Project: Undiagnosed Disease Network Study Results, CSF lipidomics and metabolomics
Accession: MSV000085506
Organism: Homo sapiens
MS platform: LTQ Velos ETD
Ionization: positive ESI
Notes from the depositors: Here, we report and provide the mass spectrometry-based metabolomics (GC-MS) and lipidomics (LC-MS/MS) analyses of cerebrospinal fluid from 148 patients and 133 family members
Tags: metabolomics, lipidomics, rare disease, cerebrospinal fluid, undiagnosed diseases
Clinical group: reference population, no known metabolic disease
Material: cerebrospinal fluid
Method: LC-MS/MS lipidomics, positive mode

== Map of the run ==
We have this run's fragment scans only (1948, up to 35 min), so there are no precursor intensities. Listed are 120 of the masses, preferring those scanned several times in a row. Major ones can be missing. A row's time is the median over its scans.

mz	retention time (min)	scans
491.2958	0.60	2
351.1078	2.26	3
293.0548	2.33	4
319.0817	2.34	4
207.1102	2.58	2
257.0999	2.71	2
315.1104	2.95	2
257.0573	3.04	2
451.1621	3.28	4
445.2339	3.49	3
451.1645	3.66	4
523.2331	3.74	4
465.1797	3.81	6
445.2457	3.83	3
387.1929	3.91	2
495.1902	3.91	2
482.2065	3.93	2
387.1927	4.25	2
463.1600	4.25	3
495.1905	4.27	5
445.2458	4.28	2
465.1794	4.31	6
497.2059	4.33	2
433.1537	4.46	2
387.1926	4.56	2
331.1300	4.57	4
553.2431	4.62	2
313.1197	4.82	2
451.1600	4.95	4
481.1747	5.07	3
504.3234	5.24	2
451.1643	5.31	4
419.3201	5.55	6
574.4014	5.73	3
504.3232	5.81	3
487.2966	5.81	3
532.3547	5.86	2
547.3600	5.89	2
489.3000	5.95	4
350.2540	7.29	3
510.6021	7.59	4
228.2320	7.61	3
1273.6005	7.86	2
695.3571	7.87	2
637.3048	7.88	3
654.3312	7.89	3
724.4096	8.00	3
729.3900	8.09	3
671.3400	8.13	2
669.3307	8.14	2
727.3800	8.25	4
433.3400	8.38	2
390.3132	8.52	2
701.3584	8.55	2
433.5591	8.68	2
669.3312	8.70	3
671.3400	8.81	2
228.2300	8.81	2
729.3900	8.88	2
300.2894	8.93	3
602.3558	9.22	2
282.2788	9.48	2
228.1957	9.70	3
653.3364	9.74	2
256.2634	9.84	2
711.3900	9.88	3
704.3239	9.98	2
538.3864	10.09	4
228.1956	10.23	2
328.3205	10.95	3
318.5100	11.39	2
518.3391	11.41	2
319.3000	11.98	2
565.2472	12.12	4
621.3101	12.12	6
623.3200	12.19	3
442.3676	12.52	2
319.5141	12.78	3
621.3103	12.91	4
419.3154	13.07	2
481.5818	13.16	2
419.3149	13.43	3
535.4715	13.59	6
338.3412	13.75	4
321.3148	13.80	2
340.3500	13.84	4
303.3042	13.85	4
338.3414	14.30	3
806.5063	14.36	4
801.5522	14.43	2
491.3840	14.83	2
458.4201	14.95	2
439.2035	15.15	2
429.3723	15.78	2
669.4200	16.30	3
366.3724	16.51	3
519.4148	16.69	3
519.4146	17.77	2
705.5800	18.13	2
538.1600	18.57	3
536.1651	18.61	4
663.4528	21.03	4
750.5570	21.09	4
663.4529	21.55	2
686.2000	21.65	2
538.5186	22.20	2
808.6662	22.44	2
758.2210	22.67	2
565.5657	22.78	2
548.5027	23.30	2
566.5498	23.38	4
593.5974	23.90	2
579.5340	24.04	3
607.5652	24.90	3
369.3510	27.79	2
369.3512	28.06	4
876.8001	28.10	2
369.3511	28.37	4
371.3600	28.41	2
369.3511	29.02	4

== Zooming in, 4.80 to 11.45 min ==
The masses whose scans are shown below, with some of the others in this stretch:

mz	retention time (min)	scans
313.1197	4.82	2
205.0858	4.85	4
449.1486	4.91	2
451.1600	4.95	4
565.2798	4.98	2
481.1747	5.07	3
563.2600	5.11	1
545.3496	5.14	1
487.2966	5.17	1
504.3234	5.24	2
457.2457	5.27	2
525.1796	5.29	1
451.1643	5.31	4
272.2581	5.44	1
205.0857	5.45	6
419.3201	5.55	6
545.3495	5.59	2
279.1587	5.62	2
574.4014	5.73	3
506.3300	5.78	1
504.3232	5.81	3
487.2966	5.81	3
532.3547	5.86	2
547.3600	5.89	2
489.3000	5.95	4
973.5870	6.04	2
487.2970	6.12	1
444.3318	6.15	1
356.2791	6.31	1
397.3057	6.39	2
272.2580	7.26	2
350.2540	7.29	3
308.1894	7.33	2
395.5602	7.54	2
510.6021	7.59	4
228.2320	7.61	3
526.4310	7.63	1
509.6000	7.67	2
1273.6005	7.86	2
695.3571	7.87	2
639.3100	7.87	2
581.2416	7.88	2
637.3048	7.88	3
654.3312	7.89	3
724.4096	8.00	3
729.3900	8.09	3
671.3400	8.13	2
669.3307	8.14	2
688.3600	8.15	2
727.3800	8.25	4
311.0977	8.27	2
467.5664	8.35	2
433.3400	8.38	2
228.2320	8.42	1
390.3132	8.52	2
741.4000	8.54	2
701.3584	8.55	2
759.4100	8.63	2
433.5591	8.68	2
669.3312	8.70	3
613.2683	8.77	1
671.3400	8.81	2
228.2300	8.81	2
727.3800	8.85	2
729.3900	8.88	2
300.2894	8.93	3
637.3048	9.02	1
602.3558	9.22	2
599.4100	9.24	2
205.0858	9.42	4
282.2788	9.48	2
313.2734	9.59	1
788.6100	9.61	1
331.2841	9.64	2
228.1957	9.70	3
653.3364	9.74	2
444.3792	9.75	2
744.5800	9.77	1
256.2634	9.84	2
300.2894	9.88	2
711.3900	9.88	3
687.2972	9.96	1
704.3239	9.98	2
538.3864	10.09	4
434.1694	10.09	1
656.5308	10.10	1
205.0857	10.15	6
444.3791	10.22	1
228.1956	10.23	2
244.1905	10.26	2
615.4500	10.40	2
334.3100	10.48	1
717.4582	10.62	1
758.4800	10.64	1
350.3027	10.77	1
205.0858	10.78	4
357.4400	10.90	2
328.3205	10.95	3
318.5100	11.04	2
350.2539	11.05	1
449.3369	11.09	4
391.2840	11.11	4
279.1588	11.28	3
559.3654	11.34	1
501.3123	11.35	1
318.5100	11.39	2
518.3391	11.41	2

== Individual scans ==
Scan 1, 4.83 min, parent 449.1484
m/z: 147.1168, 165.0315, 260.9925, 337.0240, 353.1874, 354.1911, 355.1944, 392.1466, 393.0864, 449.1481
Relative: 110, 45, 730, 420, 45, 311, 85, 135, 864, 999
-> Precursor loses C4H8 to 393.0864. Fragments with one fitting formula: 147.1168 C11H15+. No formula scored well. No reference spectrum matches.

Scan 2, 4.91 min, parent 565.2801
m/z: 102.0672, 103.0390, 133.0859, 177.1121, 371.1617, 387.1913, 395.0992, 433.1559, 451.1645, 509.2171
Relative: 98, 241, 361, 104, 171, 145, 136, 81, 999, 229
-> Precursor loses C4H8 to 509.2171. Fragments with one fitting formula: 133.0859 C6H13O3+, 103.0390 C4H7O3+. Often a marker: 133.0859 (polyethylene glycol unit); isomers are possible. No formula scored well. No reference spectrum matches.

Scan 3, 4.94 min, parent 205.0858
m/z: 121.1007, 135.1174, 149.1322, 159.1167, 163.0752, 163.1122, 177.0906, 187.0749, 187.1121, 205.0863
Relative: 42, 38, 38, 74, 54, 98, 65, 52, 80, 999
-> Precursor loses H2O to 187.0749, CO to 177.0906, C2H2O to 163.0752. Ion formula probably C12H13O3+. A better scan would help confirm this.

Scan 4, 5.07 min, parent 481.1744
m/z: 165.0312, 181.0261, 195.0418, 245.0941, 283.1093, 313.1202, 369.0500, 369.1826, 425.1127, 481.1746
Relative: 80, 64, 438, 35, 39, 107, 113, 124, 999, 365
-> Precursor loses C4H8 to 425.1127. Candidate ion formulas, none certain: C20H35O9P2+, score 0.46; C25H31NaO6P+, score 0.22. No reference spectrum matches.

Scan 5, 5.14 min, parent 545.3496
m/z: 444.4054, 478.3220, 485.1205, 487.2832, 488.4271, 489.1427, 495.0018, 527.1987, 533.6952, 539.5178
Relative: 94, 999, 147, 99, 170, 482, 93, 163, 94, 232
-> Ion formula probably C31H50N2O4P+. This ion alone may not settle the call.

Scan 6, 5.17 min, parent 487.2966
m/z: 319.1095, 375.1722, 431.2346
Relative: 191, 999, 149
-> Precursor loses C4H8 to 431.2346. Tentatively CC(C)(C)c1cc2c(c(C(C)(C)C)c1)OP(=O)(O)Oc1c(cc(C(C)(C)C)cc1C(C)(C)C)C2 (C29H43O4P, [M+H]+). (p = 0.54).
Chance of each structure for C29H43O4P [M+H]+: CC(C)(C)c1cc2c(c(C(C)(C)C)c1)OP(=O)(O)Oc1c(cc(C(C)(C)C)cc1C(C)(C)C)C2 54%; CC(C)(C)c1ccc2c(C(C)(C)C)c1Cc1c(C(C)(C)C)ccc(c1C(C)(C)C)OP(=O)(O)O2 4%; COP1(=O)Oc2c(cc(C(C)(C)C)cc2C(C)(C)C)-c2cc(C(C)(C)C)cc(C(C)(C)C)c2O1 4%; CC(C)(C)c1cc2c(c(C(C)(C)C)c1)Cc1c(cc(C(C)(C)C)cc1C(C)(C)C)OP(=O)(O)O2 4%; not listed 34%

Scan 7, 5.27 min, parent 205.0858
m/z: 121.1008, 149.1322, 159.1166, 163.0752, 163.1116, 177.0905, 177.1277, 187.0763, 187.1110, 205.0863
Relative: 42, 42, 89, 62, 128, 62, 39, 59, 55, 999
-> Precursor loses H2O to 187.0763, CO to 177.0905, C2H2O to 163.0752. Ion formula probably C12H13O3+.

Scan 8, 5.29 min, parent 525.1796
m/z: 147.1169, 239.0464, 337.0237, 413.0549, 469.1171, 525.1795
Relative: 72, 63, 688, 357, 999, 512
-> Precursor loses C4H8 to 469.1171. Ion formula probably C25H35O8P2+. (p = 0.67).
Chance of each structure for C25H34O8P2 [M+H]+: CC(C)(C)c1ccc(OP2(=O)OCC3(COP(=O)(Oc4ccccc4)OC3)CO2)c(C(C)(C)C)c1 (in silico) 13%; not listed 87%

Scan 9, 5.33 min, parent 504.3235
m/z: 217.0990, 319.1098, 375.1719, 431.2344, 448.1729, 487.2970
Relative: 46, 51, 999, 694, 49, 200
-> Elutes with scan 6, and the two masses fit one molecule, C29H43O4P, as [M+H]+ there and [M+NH4]+ here. The ion is then C29H47NO4P+.
Chance of each structure for C29H43O4P [M+NH4]+: CC(C)(C)c1cc2c(c(C(C)(C)C)c1)OP(=O)(O)Oc1c(cc(C(C)(C)C)cc1C(C)(C)C)C2 47%; not listed 53%

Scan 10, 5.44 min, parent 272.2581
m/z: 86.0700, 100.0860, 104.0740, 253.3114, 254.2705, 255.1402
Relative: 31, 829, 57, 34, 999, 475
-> Composition C16H34NO2+; not identified further. A better scan would help confirm this.

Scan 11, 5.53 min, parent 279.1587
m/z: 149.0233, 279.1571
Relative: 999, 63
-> Tentatively Dibutyl phthalate, CCCCOC(=O)c1ccccc1C(=O)OCCCC or a related isomer (C16H22O4, [M+H]+). (p = 0.51)

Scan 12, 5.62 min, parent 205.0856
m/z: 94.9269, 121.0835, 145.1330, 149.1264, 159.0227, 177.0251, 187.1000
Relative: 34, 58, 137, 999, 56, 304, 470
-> Ion formula probably C12H13O3+. Much of the strong signal is not assigned to this ion.

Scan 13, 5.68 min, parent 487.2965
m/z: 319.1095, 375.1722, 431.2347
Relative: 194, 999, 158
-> Precursor loses C4H8 to 431.2347. Tentatively CC(C)(C)c1cc2c(c(C(C)(C)C)c1)OP(=O)(O)Oc1c(cc(C(C)(C)C)cc1C(C)(C)C)C2 (C29H43O4P, [M+H]+). (p = 0.54). Class: Organic phosphoric acids and derivatives.
Chance of each structure for C29H43O4P [M+H]+: CC(C)(C)c1cc2c(c(C(C)(C)C)c1)OP(=O)(O)Oc1c(cc(C(C)(C)C)cc1C(C)(C)C)C2 54%; CC(C)(C)c1ccc2c(C(C)(C)C)c1Cc1c(C(C)(C)C)ccc(c1C(C)(C)C)OP(=O)(O)O2 4%; COP1(=O)Oc2c(cc(C(C)(C)C)cc2C(C)(C)C)-c2cc(C(C)(C)C)cc(C(C)(C)C)c2O1 4%; CC(C)(C)c1cc2c(c(C(C)(C)C)c1)Cc1c(cc(C(C)(C)C)cc1C(C)(C)C)OP(=O)(O)O2 4%; not listed 34%

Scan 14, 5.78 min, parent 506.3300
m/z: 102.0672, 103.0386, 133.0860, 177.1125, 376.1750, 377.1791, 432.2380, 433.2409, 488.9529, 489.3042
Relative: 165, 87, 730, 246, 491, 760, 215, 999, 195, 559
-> Precursor loses NH3 to 489.3042. Ion formula probably C29H47NO4P+. The selected precursor is its M+2 isotope peak.

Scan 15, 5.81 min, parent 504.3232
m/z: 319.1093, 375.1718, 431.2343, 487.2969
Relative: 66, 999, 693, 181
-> Appears at about the same time as scan 13, and the two masses fit one molecule, C29H43O4P, as [M+H]+ there and [M+NH4]+ here. So this ion is probably C29H47NO4P+.
Chance of each structure for C29H43O4P [M+NH4]+: CC(C)(C)c1cc2c(c(C(C)(C)C)c1)OP(=O)(O)Oc1c(cc(C(C)(C)C)cc1C(C)(C)C)C2 47%; not listed 53%

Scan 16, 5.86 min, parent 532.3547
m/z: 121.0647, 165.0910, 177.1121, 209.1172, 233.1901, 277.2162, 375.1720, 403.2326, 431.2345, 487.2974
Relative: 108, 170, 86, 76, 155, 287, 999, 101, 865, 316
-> Precursor loses C2H7N to 487.2974. Fragments with one fitting formula: 165.0910 C10H13O2+, 121.0647 C8H9O+. Candidate ion formulas, none certain: C31H51NO4P+, score 0.89. Top candidate: [M+H]+ of C31H50NO4P. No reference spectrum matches.

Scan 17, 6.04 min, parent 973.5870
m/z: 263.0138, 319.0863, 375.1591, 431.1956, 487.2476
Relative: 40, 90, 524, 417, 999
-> Ion formula probably C58H87O8P2+. A better scan would help confirm this. (p = 0.82)

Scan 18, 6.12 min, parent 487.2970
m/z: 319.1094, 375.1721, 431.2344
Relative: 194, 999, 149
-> Precursor loses C4H8 to 431.2344. Tentatively CC(C)(C)c1cc2c(c(C(C)(C)C)c1)OP(=O)(O)Oc1c(cc(C(C)(C)C)cc1C(C)(C)C)C2 (C29H43O4P, [M+H]+). (p = 0.54).
Chance of each structure for C29H43O4P [M+H]+: CC(C)(C)c1cc2c(c(C(C)(C)C)c1)OP(=O)(O)Oc1c(cc(C(C)(C)C)cc1C(C)(C)C)C2 54%; CC(C)(C)c1ccc2c(C(C)(C)C)c1Cc1c(C(C)(C)C)ccc(c1C(C)(C)C)OP(=O)(O)O2 4%; COP1(=O)Oc2c(cc(C(C)(C)C)cc2C(C)(C)C)-c2cc(C(C)(C)C)cc(C(C)(C)C)c2O1 4%; CC(C)(C)c1cc2c(c(C(C)(C)C)c1)Cc1c(cc(C(C)(C)C)cc1C(C)(C)C)OP(=O)(O)O2 4%; not listed 34%

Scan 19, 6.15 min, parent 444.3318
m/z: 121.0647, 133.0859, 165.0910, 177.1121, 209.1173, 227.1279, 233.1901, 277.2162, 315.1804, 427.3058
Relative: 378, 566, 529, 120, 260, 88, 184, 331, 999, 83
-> [M+NH4]+ of C24H42O6, probably CC(C)(C)CC(C)(C)c1ccc(OCCOCCOCCOCCOCCO)cc1. (p = 0.71).
Chance of each structure for C24H42O6 [M+NH4]+: CC(C)(C)CC(C)(C)c1ccc(OCCOCCOCCOCCOCCO)cc1 71%; CCCCCC(C)(C)c1ccc(OCCOCCOCCOCCOCCO)cc1 4%; not listed 25%

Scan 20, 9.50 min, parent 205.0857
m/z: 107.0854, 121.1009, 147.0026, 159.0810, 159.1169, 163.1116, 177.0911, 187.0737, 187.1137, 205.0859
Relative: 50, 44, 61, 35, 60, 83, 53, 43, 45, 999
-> Precursor loses CO to 177.0911, CH2O2 to 159.0810. Ion formula probably C12H13O3+.

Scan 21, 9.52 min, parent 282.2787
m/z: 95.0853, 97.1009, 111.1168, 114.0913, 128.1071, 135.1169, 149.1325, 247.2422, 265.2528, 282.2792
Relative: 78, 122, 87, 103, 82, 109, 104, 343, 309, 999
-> Precursor loses NH3 to 265.2528, H2O + NH3 to 247.2422. Tentatively the lipid FA 18:1 amide (C18H35NO, [M+H]+). (p = 0.53)

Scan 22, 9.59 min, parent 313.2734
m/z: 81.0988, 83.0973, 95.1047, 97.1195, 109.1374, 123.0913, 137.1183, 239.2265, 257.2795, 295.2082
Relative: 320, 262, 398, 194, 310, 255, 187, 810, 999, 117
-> Ion formula probably C19H37O3+. A better scan would help confirm this. Much of the strong signal is not assigned to this ion.

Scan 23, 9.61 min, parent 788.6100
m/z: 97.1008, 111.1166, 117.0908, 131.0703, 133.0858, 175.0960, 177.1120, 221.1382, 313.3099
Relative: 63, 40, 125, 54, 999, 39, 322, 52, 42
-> Tentatively CCCCCCCCCCCCCCCCOCCOCCOCCOCCOCCOCCOCCOCCOCCOCCOCCOCCO or a related isomer (C40H82O13, [M+NH4]+). (p = 0.58)

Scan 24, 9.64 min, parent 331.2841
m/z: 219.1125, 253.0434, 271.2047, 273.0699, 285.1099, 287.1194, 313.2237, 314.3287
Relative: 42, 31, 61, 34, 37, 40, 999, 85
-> Ion formula probably C19H39O4+. A better scan would help confirm this. Much of the strong signal is not assigned to this ion.

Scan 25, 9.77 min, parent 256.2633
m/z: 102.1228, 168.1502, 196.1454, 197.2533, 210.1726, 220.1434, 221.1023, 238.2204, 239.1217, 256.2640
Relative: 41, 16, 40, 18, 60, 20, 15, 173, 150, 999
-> Ion formula probably C16H34NO+. A better scan would help confirm this.

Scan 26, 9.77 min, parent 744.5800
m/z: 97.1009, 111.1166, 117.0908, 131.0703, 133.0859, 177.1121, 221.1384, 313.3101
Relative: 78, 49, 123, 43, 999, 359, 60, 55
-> Tentatively CCCCCCCCCCCCCCCCOCCOCCOCCOCCOCCOCCOCCOCCOCCOCCOCCO or a related isomer (C38H78O12, [M+NH4]+). (p = 0.62)

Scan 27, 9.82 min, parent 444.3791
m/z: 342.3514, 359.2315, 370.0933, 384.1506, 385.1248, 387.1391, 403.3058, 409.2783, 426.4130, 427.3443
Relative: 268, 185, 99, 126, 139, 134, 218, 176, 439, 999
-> Ion formula probably C24H50N3O4+. A better scan would help confirm this.

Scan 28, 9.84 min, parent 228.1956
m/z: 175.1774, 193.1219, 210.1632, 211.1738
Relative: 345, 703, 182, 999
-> Composition C13H26NO2+; not identified further. Much of the strong signal is not assigned to this ion.

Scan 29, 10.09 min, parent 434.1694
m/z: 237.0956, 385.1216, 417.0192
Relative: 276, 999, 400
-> Ion formula probably C22H26F2N3O2S+. A better scan would help confirm this.

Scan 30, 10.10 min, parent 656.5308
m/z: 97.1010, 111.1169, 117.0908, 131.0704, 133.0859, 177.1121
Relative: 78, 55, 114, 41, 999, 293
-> Tentatively CCCCCCCCCCCCCCCCOCCOCCOCCOCCOCCOCCOCCOCCOCCO or a related isomer (C34H70O10, [M+NH4]+). (p = 0.63)

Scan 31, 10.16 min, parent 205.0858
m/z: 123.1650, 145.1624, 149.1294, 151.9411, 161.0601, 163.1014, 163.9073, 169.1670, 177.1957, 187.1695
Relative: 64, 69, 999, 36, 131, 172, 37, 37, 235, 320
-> Ion formula probably C12H13O3+. A better scan would help confirm this. Much of the strong signal is not assigned to this ion.

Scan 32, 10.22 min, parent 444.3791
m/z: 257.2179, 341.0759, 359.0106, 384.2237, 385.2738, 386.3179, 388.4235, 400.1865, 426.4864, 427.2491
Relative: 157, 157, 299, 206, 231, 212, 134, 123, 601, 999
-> Likely siloxane background ion. A better scan would help confirm this. (p = 0.93)

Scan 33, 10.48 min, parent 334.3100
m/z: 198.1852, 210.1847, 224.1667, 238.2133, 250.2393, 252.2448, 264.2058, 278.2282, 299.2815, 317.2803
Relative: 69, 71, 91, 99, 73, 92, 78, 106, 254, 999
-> Ion formula probably C22H40NO+.

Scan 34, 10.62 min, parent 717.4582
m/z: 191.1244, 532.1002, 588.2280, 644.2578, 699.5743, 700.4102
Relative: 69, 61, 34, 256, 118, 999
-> Ion formula probably C42H61N4O6+. A better scan would help confirm this. Much of the strong signal is not assigned to this ion.

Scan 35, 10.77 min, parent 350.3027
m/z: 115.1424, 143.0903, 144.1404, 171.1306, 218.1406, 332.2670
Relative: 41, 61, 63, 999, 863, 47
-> Composition C20H41NNaO2+; not identified further. This ion alone may not settle the call.

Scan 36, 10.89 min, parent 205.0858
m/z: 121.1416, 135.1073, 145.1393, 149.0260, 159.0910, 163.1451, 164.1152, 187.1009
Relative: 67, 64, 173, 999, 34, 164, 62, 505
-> Composition C12H13O3+; not identified further. A better scan would help confirm this. Much of the strong signal is not assigned to this ion.

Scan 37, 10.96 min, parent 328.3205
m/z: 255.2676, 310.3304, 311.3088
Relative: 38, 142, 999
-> Composition C20H42NO2+; not identified further. Much of the strong signal is not assigned to this ion.

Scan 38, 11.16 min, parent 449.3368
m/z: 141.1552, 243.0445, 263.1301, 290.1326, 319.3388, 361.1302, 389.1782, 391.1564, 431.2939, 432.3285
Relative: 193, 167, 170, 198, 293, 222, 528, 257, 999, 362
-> Ion formula probably C26H45N2O4+. A better scan would help confirm this. Much of the strong signal is not assigned to this ion.

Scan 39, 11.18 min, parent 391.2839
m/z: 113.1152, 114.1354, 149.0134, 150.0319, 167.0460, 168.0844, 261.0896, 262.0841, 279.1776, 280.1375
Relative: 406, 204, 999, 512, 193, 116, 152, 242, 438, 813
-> Ion formula probably C24H39O4+. A better scan would help confirm this. Much of the strong signal is not assigned to this ion.

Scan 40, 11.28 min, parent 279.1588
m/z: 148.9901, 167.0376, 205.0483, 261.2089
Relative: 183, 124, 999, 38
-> Composition C16H23O4+; not identified further. A better scan would help confirm this. Much of the strong signal is not assigned to this ion.

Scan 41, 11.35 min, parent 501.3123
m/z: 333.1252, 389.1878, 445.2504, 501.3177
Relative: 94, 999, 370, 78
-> Precursor loses C4H8 to 445.2504. Likely formula C30H45O4P ([M+H]+, ion C30H46O4P+). (p = 0.78).
Chance of each structure for C30H45O4P [M+H]+: CC1c2cc(C(C)(C)C)cc(C(C)(C)C)c2OP(=O)(O)Oc2c1cc(C(C)(C)C)cc2C(C)(C)C 22%; Cc1c(C(C)(C)C)cc(C(C)(C)C)c2c1-c1c(C)c(C(C)(C)C)cc(C(C)(C)C)c1OP(=O)(O)O2 6%; CC(C)(C)c1cc2c(c(C(C)(C)C)c1)OP(=O)(O)Oc1c(cc(C(C)(C)C)cc1C(C)(C)C)CC2 4%; not listed 68%

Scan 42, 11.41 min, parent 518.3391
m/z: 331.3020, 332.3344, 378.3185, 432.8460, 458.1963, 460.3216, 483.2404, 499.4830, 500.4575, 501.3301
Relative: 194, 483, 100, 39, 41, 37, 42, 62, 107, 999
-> Ion formula probably C30H49NO4P+. This ion alone may not settle the call. Much of the strong signal is not assigned to this ion.

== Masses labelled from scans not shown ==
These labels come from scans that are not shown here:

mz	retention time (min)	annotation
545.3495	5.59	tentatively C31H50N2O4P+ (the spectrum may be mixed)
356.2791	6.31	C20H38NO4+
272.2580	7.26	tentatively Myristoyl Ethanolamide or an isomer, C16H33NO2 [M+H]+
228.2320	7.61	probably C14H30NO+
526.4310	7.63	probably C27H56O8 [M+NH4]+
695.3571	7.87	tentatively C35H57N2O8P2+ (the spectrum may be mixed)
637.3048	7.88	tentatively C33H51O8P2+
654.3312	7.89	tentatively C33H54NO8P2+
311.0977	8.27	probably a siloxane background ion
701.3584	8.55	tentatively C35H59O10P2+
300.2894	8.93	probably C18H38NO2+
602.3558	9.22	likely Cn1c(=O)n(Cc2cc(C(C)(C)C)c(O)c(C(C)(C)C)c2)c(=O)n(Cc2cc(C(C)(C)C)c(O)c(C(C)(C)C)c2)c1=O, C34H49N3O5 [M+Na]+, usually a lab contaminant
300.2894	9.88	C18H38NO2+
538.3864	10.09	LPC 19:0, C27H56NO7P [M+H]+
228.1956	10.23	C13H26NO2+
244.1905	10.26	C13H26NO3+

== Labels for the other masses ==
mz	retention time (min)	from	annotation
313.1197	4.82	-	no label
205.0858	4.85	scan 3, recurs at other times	tentatively C12H13O3+ (perhaps background, or a peak's tail)
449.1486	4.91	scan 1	no label
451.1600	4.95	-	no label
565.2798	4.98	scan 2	no label
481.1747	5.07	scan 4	no label
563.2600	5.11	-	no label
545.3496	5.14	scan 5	tentatively C31H50N2O4P+
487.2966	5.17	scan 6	tentatively CC(C)(C)c1cc2c(c(C(C)(C)C)c1)OP(=O)(O)Oc1c(cc(C(C)(C)C)cc1C(C)(C)C)C2, C29H43O4P [M+H]+, usually a lab contaminant
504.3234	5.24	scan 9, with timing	probably [M+NH4]+ of the molecule that gives 487.2966 (C29H43O4P), usually a lab contaminant
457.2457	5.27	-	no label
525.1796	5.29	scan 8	tentatively C25H35O8P2+
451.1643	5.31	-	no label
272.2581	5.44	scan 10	probably C16H34NO2+
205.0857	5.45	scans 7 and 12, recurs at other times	tentatively C12H13O3+ (perhaps background, or a peak's tail)
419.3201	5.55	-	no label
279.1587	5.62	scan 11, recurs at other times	tentatively Dibutyl phthalate or an isomer, C16H22O4 [M+H]+, usually a lab contaminant (perhaps background, or a peak's tail)
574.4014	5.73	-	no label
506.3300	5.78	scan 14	perhaps an isotope peak of C29H47NO4P+
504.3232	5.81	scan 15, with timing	probably [M+NH4]+ of the molecule that gives 487.2966 (C29H43O4P), usually a lab contaminant
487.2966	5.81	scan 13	tentatively CC(C)(C)c1cc2c(c(C(C)(C)C)c1)OP(=O)(O)Oc1c(cc(C(C)(C)C)cc1C(C)(C)C)C2, C29H43O4P [M+H]+, usually a lab contaminant
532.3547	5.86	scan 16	no label
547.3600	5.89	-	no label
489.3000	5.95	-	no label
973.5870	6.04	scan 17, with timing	probably [2M+H]+ of the molecule that gives 487.2970 (C29H43O4P), usually a lab contaminant
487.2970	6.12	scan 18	tentatively CC(C)(C)c1cc2c(c(C(C)(C)C)c1)OP(=O)(O)Oc1c(cc(C(C)(C)C)cc1C(C)(C)C)C2, C29H43O4P [M+H]+, usually a lab contaminant
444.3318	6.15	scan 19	likely CC(C)(C)CC(C)(C)c1ccc(OCCOCCOCCOCCOCCO)cc1, C24H42O6 [M+NH4]+, usually a lab contaminant
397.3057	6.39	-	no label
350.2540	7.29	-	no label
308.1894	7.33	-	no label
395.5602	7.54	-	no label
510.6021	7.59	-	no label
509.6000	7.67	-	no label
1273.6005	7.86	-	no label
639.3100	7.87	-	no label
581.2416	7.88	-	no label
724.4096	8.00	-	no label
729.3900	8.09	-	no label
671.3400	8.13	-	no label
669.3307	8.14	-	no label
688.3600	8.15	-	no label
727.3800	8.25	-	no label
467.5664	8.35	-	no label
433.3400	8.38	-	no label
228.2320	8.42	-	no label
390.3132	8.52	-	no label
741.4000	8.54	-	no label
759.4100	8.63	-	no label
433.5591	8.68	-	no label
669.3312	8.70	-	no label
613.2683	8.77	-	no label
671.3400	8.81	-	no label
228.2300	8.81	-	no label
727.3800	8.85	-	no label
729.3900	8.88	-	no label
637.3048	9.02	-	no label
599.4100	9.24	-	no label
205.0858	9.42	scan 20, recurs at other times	tentatively C12H13O3+ (perhaps background, or a peak's tail)
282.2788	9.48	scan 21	tentatively FA 18:1 amide, C18H35NO [M+H]+, usually a lab contaminant
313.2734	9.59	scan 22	tentatively C19H37O3+ (the spectrum may be mixed)
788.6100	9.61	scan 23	tentatively CCCCCCCCCCCCCCCCOCCOCCOCCOCCOCCOCCOCCOCCOCCOCCOCCOCCO or an isomer, C40H82O13 [M+NH4]+, usually a lab contaminant
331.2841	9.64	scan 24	tentatively C19H39O4+ (the spectrum may be mixed)
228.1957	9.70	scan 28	probably C13H26NO2+ (the spectrum may be mixed)
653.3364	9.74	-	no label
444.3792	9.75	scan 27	tentatively C24H50N3O4+
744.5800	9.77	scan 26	tentatively CCCCCCCCCCCCCCCCOCCOCCOCCOCCOCCOCCOCCOCCOCCOCCOCCO or an isomer, C38H78O12 [M+NH4]+, usually a lab contaminant
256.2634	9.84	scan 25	tentatively C16H34NO+
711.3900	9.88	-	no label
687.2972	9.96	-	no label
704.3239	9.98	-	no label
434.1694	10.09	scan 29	tentatively C22H26F2N3O2S+
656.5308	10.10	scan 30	tentatively CCCCCCCCCCCCCCCCOCCOCCOCCOCCOCCOCCOCCOCCOCCO or an isomer, C34H70O10 [M+NH4]+, usually a lab contaminant
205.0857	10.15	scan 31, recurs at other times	tentatively C12H13O3+ (the spectrum may be mixed) (perhaps background, or a peak's tail)
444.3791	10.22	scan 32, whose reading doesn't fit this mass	no label
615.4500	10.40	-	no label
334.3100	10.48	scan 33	tentatively C22H40NO+
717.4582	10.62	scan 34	tentatively C42H61N4O6+ (the spectrum may be mixed)
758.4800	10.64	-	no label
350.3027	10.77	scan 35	probably C20H41NNaO2+
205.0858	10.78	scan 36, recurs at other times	probably C12H13O3+ (the spectrum may be mixed) (perhaps background, or a peak's tail)
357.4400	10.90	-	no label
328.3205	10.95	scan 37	probably C20H42NO2+ (the spectrum may be mixed)
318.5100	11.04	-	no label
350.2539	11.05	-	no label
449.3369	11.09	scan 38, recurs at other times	tentatively C26H45N2O4+ (the spectrum may be mixed) (perhaps background, or a peak's tail)
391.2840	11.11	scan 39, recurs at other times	tentatively C24H39O4+ (the spectrum may be mixed) (perhaps background, or a peak's tail)
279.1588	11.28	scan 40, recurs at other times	probably C16H23O4+ (the spectrum may be mixed) (perhaps background, or a peak's tail)
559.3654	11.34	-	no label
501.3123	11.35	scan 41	probably C30H45O4P [M+H]+
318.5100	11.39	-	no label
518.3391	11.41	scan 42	tentatively C30H49NO4P+ (the spectrum may be mixed)

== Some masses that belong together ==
- At 5.17 min, 2 masses probably come from one molecule, tentatively CC(C)(C)c1cc2c(c(C(C)(C)C)c1)OP(=O)(O)Oc1c(cc(C(C)(C)C)cc1C(C)(C)C)C2 (C29H43O4P), usually a lab contaminant: 487.2966 [M+H]+ and 504.3234 [M+NH4]+.
- At 5.81 min, 2 masses probably come from one molecule, tentatively CC(C)(C)c1cc2c(c(C(C)(C)C)c1)OP(=O)(O)Oc1c(cc(C(C)(C)C)cc1C(C)(C)C)C2 (C29H43O4P), usually a lab contaminant: 487.2966 [M+H]+ and 504.3232 [M+NH4]+.
- At 6.12 min, 2 masses probably come from one molecule, tentatively CC(C)(C)c1cc2c(c(C(C)(C)C)c1)OP(=O)(O)Oc1c(cc(C(C)(C)C)cc1C(C)(C)C)C2 (C29H43O4P), usually a lab contaminant: 487.2970 [M+H]+ and 973.5870 [2M+H]+.